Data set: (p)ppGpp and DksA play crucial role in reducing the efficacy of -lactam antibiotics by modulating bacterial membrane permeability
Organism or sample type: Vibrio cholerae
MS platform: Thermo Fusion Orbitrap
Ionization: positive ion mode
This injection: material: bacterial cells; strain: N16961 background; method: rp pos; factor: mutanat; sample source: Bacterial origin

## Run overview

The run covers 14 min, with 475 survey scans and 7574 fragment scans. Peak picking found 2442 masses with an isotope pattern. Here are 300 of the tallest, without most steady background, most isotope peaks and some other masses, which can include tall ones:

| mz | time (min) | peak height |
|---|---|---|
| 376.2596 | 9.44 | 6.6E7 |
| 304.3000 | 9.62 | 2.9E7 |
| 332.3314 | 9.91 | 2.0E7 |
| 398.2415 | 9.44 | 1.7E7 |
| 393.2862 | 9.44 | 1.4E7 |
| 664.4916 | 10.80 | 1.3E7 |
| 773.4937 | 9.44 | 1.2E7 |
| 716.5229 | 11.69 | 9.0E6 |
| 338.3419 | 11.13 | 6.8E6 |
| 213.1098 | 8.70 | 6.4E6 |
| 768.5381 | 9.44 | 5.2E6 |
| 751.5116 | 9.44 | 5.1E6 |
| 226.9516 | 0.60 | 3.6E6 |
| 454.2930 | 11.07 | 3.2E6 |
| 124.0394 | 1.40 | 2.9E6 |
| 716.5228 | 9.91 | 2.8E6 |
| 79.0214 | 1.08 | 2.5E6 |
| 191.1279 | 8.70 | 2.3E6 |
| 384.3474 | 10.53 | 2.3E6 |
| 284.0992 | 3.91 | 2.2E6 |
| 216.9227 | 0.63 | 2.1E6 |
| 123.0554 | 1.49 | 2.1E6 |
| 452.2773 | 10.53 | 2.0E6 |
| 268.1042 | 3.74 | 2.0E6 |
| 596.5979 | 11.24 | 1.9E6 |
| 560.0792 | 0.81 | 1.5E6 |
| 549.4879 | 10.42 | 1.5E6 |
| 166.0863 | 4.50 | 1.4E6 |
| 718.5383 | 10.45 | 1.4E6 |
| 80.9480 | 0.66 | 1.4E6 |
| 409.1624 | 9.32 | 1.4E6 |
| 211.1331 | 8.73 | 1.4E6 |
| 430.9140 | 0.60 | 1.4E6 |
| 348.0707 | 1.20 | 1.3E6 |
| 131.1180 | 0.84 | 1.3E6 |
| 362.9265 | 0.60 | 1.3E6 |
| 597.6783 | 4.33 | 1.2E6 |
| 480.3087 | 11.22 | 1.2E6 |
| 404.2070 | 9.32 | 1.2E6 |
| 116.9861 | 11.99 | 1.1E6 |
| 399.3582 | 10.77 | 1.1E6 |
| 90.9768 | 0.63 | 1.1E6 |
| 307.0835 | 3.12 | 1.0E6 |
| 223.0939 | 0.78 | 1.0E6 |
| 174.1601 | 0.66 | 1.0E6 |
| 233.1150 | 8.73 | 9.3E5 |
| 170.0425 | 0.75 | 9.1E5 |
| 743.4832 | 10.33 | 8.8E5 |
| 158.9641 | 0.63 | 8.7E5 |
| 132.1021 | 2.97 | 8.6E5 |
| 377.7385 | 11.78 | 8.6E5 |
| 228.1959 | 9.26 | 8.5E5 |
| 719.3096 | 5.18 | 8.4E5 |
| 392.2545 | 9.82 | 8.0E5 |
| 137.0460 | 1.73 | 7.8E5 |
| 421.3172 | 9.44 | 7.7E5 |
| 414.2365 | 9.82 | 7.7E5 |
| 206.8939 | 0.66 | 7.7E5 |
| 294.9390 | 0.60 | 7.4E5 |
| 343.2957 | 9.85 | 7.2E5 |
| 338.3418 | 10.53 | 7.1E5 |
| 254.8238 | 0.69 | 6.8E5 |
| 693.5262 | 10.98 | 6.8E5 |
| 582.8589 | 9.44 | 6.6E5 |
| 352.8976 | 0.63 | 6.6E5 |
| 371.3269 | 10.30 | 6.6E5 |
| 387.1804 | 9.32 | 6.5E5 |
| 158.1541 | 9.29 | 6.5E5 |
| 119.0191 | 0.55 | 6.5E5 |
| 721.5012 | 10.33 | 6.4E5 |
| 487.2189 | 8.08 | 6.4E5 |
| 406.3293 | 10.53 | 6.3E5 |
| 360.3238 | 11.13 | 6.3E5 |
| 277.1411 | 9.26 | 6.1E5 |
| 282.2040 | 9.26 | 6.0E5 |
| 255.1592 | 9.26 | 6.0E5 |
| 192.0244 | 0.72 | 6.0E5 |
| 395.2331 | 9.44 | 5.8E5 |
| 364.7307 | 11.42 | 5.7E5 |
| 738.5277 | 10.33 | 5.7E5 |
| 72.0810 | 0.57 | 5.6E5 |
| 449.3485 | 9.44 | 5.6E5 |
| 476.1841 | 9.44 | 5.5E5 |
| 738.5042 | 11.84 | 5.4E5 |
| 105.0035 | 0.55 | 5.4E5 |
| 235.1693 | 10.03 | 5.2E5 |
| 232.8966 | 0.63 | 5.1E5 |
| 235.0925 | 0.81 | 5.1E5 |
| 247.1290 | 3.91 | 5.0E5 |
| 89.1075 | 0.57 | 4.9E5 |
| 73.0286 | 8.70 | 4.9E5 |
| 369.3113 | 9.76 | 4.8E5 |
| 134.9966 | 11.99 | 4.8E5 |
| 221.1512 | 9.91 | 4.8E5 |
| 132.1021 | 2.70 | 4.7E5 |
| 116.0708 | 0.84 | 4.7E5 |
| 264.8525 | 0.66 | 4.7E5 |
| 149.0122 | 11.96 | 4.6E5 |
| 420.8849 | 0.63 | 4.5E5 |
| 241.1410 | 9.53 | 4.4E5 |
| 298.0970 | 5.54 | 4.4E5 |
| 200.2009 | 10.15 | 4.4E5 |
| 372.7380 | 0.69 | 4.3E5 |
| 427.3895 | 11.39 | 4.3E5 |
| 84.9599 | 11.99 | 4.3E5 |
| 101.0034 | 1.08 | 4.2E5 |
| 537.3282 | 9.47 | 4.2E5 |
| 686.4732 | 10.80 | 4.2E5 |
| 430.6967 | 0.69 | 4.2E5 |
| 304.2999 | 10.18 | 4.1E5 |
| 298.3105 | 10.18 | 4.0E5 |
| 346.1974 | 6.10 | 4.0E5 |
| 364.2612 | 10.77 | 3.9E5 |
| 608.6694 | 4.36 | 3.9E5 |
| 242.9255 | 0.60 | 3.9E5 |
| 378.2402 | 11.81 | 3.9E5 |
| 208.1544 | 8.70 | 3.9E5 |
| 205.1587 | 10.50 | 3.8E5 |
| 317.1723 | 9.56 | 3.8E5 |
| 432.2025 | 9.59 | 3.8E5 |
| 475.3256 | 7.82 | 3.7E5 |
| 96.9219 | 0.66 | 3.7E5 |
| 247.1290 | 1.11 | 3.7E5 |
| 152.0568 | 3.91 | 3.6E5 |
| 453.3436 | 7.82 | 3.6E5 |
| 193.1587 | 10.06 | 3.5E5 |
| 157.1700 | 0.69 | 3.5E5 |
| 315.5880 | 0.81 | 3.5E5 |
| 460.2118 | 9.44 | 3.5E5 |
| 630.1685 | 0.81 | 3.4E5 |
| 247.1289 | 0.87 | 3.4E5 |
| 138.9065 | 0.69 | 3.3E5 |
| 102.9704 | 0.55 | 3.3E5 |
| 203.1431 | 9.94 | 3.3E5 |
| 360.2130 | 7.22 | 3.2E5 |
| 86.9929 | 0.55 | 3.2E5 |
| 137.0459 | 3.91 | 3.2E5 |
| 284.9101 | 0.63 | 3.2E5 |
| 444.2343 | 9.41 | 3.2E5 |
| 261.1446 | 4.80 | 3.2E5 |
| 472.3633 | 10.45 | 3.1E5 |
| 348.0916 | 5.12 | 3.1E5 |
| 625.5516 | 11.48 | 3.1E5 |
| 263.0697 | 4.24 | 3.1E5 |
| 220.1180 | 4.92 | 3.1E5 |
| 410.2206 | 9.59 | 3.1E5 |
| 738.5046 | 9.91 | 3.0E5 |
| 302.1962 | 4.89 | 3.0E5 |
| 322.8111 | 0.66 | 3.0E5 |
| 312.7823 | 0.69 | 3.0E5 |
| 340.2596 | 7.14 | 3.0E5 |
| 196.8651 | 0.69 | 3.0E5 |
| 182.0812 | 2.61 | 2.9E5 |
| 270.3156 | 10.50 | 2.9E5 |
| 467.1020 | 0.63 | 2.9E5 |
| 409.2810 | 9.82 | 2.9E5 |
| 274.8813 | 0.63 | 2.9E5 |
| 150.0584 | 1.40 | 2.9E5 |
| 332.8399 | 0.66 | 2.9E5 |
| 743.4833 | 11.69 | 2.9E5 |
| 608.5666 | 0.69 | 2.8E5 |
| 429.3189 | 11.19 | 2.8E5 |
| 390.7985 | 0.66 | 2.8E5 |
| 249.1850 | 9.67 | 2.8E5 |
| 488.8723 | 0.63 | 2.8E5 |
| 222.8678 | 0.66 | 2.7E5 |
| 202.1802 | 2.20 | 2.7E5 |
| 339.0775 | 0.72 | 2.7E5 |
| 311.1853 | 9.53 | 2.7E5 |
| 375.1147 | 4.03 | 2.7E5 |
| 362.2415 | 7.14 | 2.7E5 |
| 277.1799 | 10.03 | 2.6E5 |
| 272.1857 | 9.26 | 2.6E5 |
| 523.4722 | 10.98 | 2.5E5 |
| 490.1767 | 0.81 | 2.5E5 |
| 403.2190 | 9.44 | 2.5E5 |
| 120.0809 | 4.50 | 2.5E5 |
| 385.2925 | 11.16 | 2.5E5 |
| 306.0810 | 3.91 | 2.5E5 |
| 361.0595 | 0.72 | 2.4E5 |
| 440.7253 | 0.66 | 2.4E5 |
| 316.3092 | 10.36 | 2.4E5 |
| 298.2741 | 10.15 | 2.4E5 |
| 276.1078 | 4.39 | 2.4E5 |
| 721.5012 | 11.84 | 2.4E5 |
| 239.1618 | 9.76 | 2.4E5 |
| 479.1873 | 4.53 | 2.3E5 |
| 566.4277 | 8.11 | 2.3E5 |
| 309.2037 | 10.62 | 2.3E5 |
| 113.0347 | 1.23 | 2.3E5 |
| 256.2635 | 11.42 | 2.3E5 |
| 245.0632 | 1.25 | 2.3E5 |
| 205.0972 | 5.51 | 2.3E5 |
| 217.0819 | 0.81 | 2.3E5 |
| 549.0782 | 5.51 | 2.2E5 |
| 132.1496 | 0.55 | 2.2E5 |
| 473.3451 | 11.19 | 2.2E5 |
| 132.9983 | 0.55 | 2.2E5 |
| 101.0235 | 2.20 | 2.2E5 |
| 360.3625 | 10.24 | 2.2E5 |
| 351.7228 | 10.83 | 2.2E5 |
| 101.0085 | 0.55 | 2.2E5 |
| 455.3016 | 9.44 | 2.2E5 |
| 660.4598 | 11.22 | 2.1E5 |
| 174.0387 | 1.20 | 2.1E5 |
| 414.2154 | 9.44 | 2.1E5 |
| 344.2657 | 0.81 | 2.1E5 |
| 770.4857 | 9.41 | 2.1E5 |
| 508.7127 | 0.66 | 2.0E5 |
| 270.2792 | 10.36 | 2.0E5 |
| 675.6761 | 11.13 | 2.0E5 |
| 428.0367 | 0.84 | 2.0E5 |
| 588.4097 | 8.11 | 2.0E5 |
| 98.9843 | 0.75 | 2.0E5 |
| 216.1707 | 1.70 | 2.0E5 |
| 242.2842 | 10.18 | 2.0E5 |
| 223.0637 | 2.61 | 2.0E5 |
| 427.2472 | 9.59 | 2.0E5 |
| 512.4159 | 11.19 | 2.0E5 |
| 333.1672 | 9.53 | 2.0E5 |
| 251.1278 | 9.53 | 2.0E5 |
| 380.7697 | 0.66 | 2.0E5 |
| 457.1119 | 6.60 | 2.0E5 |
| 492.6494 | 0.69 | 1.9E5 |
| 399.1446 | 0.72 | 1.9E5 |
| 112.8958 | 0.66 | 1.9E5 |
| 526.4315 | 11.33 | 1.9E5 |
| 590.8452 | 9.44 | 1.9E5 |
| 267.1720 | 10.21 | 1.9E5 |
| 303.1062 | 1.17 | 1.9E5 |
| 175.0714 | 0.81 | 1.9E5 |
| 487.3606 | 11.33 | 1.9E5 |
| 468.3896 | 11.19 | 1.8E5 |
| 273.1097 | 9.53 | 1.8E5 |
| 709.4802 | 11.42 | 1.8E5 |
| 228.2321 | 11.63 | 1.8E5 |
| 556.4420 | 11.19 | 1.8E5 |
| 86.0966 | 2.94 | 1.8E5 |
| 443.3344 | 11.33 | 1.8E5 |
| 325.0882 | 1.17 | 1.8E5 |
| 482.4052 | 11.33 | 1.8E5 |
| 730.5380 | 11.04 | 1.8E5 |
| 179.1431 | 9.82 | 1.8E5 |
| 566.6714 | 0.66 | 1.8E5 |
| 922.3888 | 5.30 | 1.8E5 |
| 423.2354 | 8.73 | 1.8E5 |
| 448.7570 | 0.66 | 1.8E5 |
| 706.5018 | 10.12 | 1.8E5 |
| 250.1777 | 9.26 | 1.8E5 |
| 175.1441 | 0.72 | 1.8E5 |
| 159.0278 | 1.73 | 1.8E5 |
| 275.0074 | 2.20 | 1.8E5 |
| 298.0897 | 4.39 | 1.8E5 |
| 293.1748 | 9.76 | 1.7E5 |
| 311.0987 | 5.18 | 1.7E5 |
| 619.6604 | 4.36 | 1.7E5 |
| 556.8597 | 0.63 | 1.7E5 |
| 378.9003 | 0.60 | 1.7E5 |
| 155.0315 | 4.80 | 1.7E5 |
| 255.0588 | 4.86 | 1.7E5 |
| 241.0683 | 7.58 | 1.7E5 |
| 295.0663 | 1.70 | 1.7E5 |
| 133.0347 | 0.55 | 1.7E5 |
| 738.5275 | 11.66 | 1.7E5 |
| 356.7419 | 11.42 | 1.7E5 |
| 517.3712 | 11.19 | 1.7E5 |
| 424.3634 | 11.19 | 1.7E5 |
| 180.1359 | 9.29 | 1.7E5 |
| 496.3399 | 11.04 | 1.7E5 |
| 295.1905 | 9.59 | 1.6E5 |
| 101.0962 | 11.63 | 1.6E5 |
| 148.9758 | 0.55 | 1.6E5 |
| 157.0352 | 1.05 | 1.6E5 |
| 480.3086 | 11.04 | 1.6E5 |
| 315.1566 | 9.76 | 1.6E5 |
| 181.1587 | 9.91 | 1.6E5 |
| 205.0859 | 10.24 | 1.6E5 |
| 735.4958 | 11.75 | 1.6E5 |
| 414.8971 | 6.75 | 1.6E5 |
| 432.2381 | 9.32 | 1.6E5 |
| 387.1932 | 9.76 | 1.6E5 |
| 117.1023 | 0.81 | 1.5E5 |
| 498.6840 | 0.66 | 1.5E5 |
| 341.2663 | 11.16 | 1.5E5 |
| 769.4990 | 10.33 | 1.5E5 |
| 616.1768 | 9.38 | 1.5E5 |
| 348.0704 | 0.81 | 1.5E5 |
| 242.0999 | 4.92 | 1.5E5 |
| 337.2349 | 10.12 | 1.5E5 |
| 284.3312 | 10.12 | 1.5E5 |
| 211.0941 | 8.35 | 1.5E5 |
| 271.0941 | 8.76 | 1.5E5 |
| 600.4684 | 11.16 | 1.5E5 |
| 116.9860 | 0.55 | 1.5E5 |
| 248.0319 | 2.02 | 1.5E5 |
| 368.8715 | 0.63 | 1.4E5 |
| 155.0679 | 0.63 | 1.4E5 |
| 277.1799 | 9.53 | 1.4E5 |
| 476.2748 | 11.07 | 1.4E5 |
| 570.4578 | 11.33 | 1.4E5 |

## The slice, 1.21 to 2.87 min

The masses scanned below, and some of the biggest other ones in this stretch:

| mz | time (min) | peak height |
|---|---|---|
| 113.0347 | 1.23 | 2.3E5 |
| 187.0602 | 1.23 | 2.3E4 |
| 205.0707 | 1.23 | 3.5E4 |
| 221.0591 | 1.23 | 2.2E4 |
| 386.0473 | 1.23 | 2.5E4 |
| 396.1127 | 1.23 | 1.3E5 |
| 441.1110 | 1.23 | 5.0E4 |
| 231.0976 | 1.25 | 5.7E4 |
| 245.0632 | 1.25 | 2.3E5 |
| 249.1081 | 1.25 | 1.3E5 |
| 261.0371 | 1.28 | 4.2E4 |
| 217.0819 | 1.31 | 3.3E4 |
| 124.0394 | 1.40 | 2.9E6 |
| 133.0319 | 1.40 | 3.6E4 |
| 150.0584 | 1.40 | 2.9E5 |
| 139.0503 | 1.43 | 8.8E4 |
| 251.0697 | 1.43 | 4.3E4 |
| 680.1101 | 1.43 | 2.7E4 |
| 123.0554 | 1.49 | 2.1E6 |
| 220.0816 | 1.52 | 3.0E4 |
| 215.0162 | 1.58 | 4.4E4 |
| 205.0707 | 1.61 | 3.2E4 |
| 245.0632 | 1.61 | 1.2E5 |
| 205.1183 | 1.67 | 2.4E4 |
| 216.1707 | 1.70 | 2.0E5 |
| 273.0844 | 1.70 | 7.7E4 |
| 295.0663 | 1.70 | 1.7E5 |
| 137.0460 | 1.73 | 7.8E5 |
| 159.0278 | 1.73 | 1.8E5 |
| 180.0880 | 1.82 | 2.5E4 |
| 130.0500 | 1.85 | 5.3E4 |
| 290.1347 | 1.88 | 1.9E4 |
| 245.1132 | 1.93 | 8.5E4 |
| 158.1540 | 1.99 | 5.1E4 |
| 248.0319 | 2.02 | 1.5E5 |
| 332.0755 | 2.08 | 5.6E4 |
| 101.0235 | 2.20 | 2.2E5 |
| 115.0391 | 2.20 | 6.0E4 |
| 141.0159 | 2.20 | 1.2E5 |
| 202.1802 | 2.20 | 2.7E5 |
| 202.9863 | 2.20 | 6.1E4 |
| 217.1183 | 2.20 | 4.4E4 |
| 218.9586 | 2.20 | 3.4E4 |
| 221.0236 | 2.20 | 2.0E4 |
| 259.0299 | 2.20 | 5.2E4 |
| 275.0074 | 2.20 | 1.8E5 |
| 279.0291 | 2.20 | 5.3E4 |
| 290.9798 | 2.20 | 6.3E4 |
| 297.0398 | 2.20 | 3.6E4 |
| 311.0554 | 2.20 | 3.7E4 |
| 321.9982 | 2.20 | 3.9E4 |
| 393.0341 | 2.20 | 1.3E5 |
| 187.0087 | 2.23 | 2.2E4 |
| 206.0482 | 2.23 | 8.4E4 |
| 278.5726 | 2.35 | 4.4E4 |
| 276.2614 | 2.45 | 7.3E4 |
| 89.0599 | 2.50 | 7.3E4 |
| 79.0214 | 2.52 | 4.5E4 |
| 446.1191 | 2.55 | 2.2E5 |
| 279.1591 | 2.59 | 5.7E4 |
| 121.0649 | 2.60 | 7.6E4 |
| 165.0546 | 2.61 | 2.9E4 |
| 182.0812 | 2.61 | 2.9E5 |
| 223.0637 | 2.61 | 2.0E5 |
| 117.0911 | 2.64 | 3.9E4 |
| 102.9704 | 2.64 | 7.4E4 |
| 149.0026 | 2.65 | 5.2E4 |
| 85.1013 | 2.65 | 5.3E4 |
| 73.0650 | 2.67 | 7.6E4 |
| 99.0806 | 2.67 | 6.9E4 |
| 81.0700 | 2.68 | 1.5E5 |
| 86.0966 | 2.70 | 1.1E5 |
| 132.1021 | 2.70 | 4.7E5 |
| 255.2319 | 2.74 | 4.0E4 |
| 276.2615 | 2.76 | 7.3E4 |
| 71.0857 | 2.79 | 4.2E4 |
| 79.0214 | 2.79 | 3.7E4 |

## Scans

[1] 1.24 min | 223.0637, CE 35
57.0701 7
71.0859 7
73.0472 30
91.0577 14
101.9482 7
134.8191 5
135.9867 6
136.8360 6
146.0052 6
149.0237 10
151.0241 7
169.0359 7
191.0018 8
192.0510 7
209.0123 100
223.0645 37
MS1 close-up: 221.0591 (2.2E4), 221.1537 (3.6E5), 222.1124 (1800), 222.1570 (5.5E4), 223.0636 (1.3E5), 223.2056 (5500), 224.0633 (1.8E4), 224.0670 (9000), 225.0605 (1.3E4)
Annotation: Reads as metal adduct ion.

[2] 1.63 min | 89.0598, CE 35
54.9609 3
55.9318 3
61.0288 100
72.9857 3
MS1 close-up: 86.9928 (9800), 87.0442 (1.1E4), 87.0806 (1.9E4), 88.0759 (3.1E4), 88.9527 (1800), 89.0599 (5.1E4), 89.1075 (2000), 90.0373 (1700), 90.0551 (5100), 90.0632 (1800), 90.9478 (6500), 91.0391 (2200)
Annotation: Ion formula C4H9O2+; adduct and structure open.
Peaks: 61.0288 C2H5O2+ loss of C2H4

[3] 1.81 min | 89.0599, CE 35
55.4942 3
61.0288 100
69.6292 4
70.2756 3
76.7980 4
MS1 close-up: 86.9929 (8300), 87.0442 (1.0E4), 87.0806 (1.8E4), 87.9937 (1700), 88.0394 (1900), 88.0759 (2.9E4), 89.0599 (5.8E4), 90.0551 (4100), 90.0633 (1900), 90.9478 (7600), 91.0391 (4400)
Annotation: [M+H]+ of C4H8O2, probably Ethyl acetate, CCOC(C)=O. This scan alone may not settle the call.
Ranked candidates for C4H8O2 [M+H]+: Ethyl acetate, CCOC(C)=O (76%); none of these (24%)
Peaks: 61.0288 C2H5O2+ loss of C2H4

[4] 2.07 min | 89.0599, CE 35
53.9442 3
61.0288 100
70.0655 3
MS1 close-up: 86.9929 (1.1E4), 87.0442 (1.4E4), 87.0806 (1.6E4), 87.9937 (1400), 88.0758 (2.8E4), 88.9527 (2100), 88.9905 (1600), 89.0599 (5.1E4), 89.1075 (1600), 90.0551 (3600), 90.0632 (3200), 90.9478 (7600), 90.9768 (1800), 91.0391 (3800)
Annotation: Ion formula C4H9O2+; adduct and structure open.
Ranked candidates for C4H8O2 [M+H]+: Ethyl acetate, CCOC(C)=O (8%); Isopropyl formate, CC(C)OC=O (4%); none of these (88%)
Peaks: 61.0288 C2H5O2+ loss of C2H4

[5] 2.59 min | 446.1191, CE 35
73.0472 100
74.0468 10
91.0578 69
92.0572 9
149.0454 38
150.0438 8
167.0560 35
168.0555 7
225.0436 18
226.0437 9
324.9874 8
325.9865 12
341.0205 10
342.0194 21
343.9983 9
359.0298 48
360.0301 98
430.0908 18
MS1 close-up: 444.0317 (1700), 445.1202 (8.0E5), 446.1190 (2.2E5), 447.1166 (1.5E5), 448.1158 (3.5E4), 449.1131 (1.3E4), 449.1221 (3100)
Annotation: Reads as siloxane background ion.

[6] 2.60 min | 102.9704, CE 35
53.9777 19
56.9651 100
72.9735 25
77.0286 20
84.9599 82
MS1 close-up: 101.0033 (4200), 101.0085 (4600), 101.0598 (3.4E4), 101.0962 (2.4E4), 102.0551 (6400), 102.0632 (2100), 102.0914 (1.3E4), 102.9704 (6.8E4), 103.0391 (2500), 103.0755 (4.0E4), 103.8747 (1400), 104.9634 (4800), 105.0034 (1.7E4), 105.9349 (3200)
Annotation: Reads as inorganic or metal-containing ion.

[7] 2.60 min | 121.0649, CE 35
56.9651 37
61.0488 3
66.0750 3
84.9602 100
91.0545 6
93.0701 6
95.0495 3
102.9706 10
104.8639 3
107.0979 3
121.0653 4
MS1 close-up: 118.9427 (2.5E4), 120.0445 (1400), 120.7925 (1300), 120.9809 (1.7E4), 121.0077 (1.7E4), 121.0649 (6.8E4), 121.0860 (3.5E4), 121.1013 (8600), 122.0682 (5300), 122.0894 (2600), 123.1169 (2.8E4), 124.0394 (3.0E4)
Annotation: Best ion formula, uncertain: C8H9O+. This spectrum alone may not be enough to confirm it. Some main peaks are unassigned, so the spectrum may be mixed. The spectrum may be mixed.

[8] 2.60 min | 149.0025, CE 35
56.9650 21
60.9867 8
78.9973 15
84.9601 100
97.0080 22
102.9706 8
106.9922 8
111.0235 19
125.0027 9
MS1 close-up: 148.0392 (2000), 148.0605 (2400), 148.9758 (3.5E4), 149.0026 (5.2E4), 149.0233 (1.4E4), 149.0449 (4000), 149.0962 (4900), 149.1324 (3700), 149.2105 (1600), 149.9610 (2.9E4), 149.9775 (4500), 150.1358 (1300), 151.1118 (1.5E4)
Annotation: Likely calcium adduct ion: CaC5H5N2O+. The spectrum may be mixed.

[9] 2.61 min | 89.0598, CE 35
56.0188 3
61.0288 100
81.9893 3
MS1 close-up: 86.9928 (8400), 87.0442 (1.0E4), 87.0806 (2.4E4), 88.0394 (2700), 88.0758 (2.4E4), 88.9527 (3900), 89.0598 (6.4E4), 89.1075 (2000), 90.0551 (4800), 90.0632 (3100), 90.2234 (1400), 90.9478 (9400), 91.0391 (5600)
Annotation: Tentatively Ethyl acetate, CCOC(C)=O (C4H8O2, [M+H]+). This scan alone may not settle the call.
Ranked candidates for C4H8O2 [M+H]+: Ethyl acetate, CCOC(C)=O (54%); Isopropyl formate, CC(C)OC=O (7%); none of these (39%)
Peaks: 61.0288 C2H5O2+ loss of C2H4

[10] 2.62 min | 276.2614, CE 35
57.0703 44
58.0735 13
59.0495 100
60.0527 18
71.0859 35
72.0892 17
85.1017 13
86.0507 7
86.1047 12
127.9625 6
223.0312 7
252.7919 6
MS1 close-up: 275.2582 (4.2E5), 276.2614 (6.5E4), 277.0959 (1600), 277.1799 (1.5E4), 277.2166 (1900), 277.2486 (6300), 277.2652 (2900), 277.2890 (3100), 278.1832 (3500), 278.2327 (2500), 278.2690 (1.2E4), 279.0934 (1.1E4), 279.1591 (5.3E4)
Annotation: Ion C16H35O3+, likely [M+H]+ of C16H34O3; structure open. What was isolated is the M+1 isotope of that ion.

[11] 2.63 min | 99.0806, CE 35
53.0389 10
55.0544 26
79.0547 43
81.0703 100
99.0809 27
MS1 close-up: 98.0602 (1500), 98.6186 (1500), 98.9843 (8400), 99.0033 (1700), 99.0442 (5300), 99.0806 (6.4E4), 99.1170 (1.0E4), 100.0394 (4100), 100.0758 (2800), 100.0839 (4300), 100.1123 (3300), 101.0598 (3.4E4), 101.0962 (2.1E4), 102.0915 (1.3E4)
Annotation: Ion C6H11O+, likely [M+H]+ of C6H10O; structure open.
Ranked candidates for C6H10O [M+H]+: Cyclohexanone, O=C1CCCCC1 (21%); 3-methylcyclopentanone, CC1CCC(=O)C1 (8%); 4-hexen-3-one, CC=CC(=O)CC (7%); none of these (64%)
Peaks: 99.0809 C6H11O+ (precursor); 81.0703 C6H9+ loss of H2O; 55.0544 C4H7+ loss of C2H4O; 53.0389 C4H5+ loss of C2H6O

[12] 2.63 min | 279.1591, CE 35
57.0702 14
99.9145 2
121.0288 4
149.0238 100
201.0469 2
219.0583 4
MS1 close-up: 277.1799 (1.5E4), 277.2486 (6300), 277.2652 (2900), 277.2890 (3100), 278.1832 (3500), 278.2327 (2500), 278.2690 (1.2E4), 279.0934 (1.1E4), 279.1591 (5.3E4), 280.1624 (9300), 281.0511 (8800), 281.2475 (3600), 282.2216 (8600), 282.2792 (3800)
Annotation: [M+H]+ of C16H22O4; probably Dibutyl phthalate, CCCCOC(=O)c1ccccc1C(=O)OCCCC or a near isomer.
Peaks: 149.0238 C8H5O3+ loss of C8H18O; 57.0702 C4H9+

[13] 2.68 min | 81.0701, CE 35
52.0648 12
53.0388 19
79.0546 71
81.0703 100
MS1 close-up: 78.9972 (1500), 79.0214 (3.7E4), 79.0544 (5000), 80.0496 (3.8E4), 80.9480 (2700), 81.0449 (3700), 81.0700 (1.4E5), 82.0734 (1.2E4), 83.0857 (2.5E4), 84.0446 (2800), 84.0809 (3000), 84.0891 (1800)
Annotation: Best ion formula, uncertain: C6H9+.

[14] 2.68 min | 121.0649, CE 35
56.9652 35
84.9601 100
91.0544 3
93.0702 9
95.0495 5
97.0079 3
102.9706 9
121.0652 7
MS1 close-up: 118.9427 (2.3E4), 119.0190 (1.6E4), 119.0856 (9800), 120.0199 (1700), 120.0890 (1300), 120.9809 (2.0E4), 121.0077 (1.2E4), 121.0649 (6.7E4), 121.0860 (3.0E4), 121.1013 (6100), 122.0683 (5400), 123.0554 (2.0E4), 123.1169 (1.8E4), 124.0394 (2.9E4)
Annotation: Best ion formula, uncertain: C8H9O+. This spectrum alone may not be enough to confirm it. Some main peaks are unassigned, so the spectrum may be mixed. The spectrum may be mixed.

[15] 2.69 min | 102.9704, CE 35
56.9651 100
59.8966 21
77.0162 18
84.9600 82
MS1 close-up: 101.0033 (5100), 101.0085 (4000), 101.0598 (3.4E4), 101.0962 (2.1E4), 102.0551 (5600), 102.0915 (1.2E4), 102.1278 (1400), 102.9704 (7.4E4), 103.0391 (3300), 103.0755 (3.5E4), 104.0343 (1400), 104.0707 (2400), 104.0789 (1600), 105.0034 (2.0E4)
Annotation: Reads as inorganic or metal-containing ion.

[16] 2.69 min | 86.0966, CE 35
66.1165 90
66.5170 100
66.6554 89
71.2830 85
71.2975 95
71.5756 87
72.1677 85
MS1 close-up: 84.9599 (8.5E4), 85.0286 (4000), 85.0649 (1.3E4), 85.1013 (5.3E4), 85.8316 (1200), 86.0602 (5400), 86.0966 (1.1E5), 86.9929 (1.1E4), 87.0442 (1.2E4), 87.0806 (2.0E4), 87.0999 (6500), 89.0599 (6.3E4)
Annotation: Ion formula C5H12N+; adduct and structure open. Possibly formed in the source. Some main peaks are unassigned, so the spectrum may be mixed.

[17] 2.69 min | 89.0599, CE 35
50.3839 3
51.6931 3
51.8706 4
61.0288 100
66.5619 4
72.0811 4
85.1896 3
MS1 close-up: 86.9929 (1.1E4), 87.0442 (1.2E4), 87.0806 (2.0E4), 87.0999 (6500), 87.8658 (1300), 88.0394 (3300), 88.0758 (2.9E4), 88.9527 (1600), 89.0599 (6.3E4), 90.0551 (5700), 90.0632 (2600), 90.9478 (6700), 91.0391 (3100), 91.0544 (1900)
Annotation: [M+H]+ of C4H8O2; a weak lead is Ethyl acetate, CCOC(C)=O or something close to it.
Ranked candidates for C4H8O2 [M+H]+: Ethyl acetate, CCOC(C)=O (48%); none of these (52%)
Peaks: 61.0288 C2H5O2+ loss of C2H4

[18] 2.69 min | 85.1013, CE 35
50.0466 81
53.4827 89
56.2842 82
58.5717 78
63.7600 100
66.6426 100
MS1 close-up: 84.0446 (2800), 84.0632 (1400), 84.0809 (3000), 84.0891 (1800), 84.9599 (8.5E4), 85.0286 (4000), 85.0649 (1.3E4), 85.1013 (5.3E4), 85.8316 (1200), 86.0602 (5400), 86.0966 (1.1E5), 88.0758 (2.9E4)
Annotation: Ion formula C6H13+; adduct and structure open. This scan alone may not settle the call. Some main peaks are unassigned, so the spectrum may be mixed. The spectrum may be mixed.

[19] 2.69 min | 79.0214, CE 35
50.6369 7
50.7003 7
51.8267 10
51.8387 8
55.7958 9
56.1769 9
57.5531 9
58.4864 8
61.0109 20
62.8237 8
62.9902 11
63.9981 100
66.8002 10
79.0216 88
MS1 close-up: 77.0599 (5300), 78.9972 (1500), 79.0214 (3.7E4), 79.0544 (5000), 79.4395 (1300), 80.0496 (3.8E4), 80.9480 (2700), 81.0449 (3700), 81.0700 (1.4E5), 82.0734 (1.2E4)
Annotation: [M+H]+ of C2H6OS: Dimethyl sulfoxide, C[S+](C)[O-].
Ranked candidates for C2H6OS [M+H]+: Dimethyl sulfoxide, C[S+](C)[O-] (91%); none of these (9%)
Peaks: 79.0216 C2H7OS+ (precursor); 62.9902 CH3OS+ loss of CH4; 61.0109 C2H5S+ loss of H2O

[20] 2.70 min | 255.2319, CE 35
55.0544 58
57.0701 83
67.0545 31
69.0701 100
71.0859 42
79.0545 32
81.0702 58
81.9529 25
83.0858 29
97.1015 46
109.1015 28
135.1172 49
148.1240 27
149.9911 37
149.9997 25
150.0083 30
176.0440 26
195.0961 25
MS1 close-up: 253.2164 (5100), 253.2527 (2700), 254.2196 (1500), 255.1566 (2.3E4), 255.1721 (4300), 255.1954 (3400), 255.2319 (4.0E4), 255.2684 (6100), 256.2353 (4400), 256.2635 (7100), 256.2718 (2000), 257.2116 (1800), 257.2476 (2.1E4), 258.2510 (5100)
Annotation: Ion C16H31O2+, likely [M+H]+ of C16H30O2; structure open.
Peaks: 135.1172 C10H15+; 109.1015 C8H13+ loss of C8H18O2; 97.1015 C7H13+ loss of C9H18O2; 83.0858 C6H11+ loss of C10H20O2; 81.0702 C6H9+ loss of C10H22O2; 79.0545 C6H7+; 71.0859 C5H11+ loss of C11H20O2; 69.0701 C5H9+ loss of C11H22O2; 67.0545 C5H7+ loss of C11H24O2; 57.0701 C4H9+ loss of C12H22O2; 55.0544 C4H7+

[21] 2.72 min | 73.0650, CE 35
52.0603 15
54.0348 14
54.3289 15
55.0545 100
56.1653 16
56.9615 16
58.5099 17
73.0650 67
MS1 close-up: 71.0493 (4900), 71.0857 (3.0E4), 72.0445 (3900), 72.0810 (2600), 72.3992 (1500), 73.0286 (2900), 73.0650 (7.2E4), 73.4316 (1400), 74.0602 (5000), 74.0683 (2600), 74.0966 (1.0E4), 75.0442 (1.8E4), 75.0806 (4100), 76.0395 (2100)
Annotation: Ion C4H9O+, likely [M+H]+ of C4H8O; structure open.
Ranked candidates for C4H8O [M+H]+: 2-methylpropanal, CC(C)C=O (37%); Butanone, CCC(C)=O (14%); Butanal, CCCC=O (11%); Cyclopropylmethanol, OCC1CC1 (3%); none of these (35%)
Peaks: 73.0650 C4H9O+ (precursor); 55.0545 C4H7+ loss of H2O

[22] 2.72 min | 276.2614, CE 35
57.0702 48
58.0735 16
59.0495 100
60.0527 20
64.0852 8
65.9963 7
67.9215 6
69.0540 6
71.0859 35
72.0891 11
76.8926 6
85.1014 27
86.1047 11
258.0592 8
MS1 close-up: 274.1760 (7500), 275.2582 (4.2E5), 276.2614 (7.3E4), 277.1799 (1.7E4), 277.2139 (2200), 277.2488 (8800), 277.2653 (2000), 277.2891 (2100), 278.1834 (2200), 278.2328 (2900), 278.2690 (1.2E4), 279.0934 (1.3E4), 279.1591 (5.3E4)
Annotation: Ion C16H35O3+, likely [M+H]+ of C16H34O3; structure open. What was isolated is the M+1 isotope of that ion.

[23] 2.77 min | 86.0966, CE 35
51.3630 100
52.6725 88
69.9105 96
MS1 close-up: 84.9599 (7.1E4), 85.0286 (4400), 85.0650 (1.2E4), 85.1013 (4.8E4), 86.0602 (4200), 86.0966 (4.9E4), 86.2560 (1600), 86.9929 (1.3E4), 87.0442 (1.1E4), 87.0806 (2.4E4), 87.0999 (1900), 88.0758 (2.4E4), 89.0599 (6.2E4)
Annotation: Ion formula C5H12N+; adduct and structure open. Possibly formed in the source. Some main peaks are unassigned, so the spectrum may be mixed.

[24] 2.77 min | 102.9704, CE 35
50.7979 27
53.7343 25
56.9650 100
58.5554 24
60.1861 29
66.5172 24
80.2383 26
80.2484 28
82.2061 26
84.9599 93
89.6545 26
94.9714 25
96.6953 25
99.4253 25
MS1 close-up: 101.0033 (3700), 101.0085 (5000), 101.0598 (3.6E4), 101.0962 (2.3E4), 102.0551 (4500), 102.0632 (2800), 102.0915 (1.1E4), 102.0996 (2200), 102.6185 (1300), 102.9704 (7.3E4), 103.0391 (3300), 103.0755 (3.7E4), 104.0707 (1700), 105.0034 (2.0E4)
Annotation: Reads as inorganic or metal-containing ion. This scan alone may not settle the call.

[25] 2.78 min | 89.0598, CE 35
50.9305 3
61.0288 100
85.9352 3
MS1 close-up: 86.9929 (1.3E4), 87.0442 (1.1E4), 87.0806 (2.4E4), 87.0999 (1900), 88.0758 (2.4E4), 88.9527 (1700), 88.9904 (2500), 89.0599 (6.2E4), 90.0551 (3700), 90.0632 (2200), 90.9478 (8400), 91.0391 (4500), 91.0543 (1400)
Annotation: Ion formula C4H9O2+; adduct and structure open. This scan alone may not settle the call.
Ranked candidates for C4H8O2 [M+H]+: Ethyl acetate, CCOC(C)=O (36%); Isopropyl formate, CC(C)OC=O (3%); none of these (61%)
Peaks: 61.0288 C2H5O2+ loss of C2H4

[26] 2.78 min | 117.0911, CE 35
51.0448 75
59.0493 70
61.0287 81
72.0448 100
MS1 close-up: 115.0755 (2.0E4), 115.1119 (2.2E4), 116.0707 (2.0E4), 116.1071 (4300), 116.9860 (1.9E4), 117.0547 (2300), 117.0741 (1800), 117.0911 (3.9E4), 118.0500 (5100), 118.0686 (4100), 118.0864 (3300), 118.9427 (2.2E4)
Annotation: Ion formula C6H13O2+; adduct and structure open.

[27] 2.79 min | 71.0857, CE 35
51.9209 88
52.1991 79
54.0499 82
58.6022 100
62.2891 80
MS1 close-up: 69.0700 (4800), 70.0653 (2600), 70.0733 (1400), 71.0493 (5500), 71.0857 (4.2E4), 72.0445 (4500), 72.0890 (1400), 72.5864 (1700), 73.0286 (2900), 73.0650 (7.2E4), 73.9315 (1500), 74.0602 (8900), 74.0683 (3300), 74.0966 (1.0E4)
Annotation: Best ion formula, uncertain: C5H11+. Possibly formed in the source. Some main peaks are unassigned, so the spectrum may be mixed.

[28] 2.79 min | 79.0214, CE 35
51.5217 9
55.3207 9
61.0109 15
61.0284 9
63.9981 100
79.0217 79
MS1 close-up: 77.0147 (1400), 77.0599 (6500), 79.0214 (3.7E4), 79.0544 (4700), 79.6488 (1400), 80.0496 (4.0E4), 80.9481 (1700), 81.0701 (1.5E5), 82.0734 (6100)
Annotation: Tentatively Dimethyl sulfoxide, C[S+](C)[O-] (C2H6OS, [M+H]+).
Ranked candidates for C2H6OS [M+H]+: Dimethyl sulfoxide, C[S+](C)[O-] (51%); 2-Mercaptoethanol, OCCS (11%); 1-sulfanylethanol, CC(O)S (4%); none of these (34%)
Peaks: 79.0217 C2H7OS+ (precursor); 61.0109 C2H5S+ loss of H2O

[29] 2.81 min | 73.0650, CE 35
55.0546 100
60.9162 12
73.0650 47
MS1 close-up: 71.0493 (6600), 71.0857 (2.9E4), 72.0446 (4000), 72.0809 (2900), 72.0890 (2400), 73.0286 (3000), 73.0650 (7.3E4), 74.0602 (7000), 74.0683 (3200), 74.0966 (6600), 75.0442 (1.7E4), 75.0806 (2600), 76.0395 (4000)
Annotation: Ion formula C4H9O+; adduct and structure open.
Ranked candidates for C4H8O [M+H]+: 2-methylpropanal, CC(C)C=O (14%); Butanone, CCC(C)=O (7%); Butanal, CCCC=O (3%); none of these (76%)
Peaks: 73.0650 C4H9O+ (precursor); 55.0546 C4H7+ loss of H2O

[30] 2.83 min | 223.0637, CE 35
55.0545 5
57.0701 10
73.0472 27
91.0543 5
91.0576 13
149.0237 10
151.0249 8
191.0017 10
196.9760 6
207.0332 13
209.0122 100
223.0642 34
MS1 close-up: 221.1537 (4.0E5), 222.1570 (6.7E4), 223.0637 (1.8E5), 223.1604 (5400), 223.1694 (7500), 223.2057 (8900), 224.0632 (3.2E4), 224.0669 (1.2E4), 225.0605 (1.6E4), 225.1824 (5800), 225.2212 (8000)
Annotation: Reads as metal adduct ion.

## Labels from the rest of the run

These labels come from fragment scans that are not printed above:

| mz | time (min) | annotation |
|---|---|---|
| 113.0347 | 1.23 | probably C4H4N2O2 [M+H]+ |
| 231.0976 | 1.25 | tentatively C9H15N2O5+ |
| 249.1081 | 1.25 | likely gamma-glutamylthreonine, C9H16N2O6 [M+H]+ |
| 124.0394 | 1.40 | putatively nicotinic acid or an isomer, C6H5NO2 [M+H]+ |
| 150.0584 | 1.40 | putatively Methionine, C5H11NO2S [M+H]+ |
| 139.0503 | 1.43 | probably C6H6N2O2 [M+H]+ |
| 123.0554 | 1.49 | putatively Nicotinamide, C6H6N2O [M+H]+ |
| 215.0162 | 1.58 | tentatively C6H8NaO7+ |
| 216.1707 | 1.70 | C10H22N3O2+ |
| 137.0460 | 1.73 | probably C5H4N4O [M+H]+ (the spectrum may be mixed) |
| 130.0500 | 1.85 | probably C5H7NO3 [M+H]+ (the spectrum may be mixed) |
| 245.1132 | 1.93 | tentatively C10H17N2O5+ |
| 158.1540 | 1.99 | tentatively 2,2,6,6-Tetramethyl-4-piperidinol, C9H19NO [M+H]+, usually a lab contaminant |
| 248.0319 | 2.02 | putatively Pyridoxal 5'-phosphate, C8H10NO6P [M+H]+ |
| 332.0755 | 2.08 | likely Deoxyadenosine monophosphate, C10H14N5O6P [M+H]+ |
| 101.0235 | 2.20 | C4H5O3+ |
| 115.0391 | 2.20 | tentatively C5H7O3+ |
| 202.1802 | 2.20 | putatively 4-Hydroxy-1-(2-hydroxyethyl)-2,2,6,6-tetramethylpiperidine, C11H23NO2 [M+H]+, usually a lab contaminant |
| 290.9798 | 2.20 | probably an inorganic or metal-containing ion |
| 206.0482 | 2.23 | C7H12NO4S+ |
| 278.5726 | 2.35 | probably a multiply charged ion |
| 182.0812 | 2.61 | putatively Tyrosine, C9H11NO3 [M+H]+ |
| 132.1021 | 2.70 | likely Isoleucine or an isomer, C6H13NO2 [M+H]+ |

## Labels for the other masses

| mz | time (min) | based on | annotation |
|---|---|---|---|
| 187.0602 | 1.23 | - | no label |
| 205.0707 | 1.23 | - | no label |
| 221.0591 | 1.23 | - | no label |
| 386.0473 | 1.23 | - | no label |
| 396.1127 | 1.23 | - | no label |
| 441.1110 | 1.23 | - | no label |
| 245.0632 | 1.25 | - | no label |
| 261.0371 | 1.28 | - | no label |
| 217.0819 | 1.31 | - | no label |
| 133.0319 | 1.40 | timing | probably [M+H-NH3]+ of the molecule that gives 150.0584 (putatively Methionine) |
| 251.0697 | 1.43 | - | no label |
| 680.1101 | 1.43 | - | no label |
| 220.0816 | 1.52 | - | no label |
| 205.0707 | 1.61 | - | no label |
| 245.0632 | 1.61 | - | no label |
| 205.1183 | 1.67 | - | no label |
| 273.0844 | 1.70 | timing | probably [2M+H]+ of the molecule that gives 137.0460 (C5H4N4O) |
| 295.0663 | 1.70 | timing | probably [2M+Na]+ of the molecule that gives 137.0460 (C5H4N4O) |
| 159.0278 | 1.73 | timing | probably [M+Na]+ of the molecule that gives 137.0460 (C5H4N4O) |
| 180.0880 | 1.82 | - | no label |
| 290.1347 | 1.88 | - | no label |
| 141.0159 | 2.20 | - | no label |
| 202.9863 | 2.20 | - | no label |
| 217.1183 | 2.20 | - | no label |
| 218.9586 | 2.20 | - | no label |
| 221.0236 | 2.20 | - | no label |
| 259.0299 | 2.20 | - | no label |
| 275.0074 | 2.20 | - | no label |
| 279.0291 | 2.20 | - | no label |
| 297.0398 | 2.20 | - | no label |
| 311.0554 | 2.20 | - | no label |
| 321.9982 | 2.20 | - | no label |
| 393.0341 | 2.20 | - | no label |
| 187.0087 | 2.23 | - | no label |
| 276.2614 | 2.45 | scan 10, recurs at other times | perhaps an isotope peak of C16H35O3+ (perhaps background, or a peak's tail) |
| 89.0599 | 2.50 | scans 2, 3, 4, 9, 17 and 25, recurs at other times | likely Ethyl acetate, C4H8O2 [M+H]+, usually a lab contaminant (perhaps background, or a peak's tail) |
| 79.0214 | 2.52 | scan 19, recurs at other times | Dimethyl sulfoxide, C2H6OS [M+H]+, usually a lab contaminant (perhaps background, or a peak's tail) |
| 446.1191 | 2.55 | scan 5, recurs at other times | probably a siloxane background ion (perhaps background, or a peak's tail) |
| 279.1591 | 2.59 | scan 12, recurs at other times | likely Dibutyl phthalate or an isomer, C16H22O4 [M+H]+, usually a lab contaminant (perhaps background, or a peak's tail) |
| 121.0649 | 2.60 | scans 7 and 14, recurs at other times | tentatively C8H9O+ (the spectrum may be mixed) (perhaps background, or a peak's tail) |
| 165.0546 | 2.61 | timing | probably [M+H-NH3]+ of the molecule that gives 182.0812 (putatively Tyrosine) |
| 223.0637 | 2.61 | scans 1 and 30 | probably a metal adduct ion |
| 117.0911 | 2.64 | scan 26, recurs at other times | probably C6H13O2+ (perhaps background, or a peak's tail) |
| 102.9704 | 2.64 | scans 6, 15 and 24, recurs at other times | probably an inorganic or metal-containing ion (perhaps background, or a peak's tail) |
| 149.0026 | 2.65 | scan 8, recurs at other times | probably a calcium adduct ion (perhaps background, or a peak's tail) |
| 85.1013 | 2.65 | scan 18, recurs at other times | probably C6H13+ (the spectrum may be mixed) (perhaps background, or a peak's tail) |
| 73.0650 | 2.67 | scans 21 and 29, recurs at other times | probably C4H8O [M+H]+ (perhaps background, or a peak's tail) |
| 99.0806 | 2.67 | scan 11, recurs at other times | probably C6H10O [M+H]+ (perhaps background, or a peak's tail) |
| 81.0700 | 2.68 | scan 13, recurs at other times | tentatively C6H9+ (perhaps background, or a peak's tail) |
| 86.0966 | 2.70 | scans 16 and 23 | probably C5H12N+ (the spectrum may be mixed) |
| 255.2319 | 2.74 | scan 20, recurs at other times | probably C16H30O2 [M+H]+ (perhaps background, or a peak's tail) |
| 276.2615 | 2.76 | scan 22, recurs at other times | perhaps an isotope peak of C16H35O3+ (perhaps background, or a peak's tail) |
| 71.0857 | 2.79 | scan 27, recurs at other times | tentatively C5H11+ (the spectrum may be mixed) (perhaps background, or a peak's tail) |
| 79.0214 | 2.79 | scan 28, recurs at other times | tentatively Dimethyl sulfoxide, C2H6OS [M+H]+, usually a lab contaminant (perhaps background, or a peak's tail) |

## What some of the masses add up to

- At 1.40 min, 2 masses probably come from one molecule, putatively Methionine (C5H11NO2S): 150.0584 [M+H]+ and 133.0319 [M+H-NH3]+.
- At 1.73 min, 4 masses probably come from one molecule, C5H4N4O: 137.0460 [M+H]+, 159.0278 [M+Na]+, 273.0844 [2M+H]+ and 295.0663 [2M+Na]+.
- At 2.61 min, 2 masses probably come from one molecule, putatively Tyrosine (C9H11NO3): 182.0812 [M+H]+ and 165.0546 [M+H-NH3]+.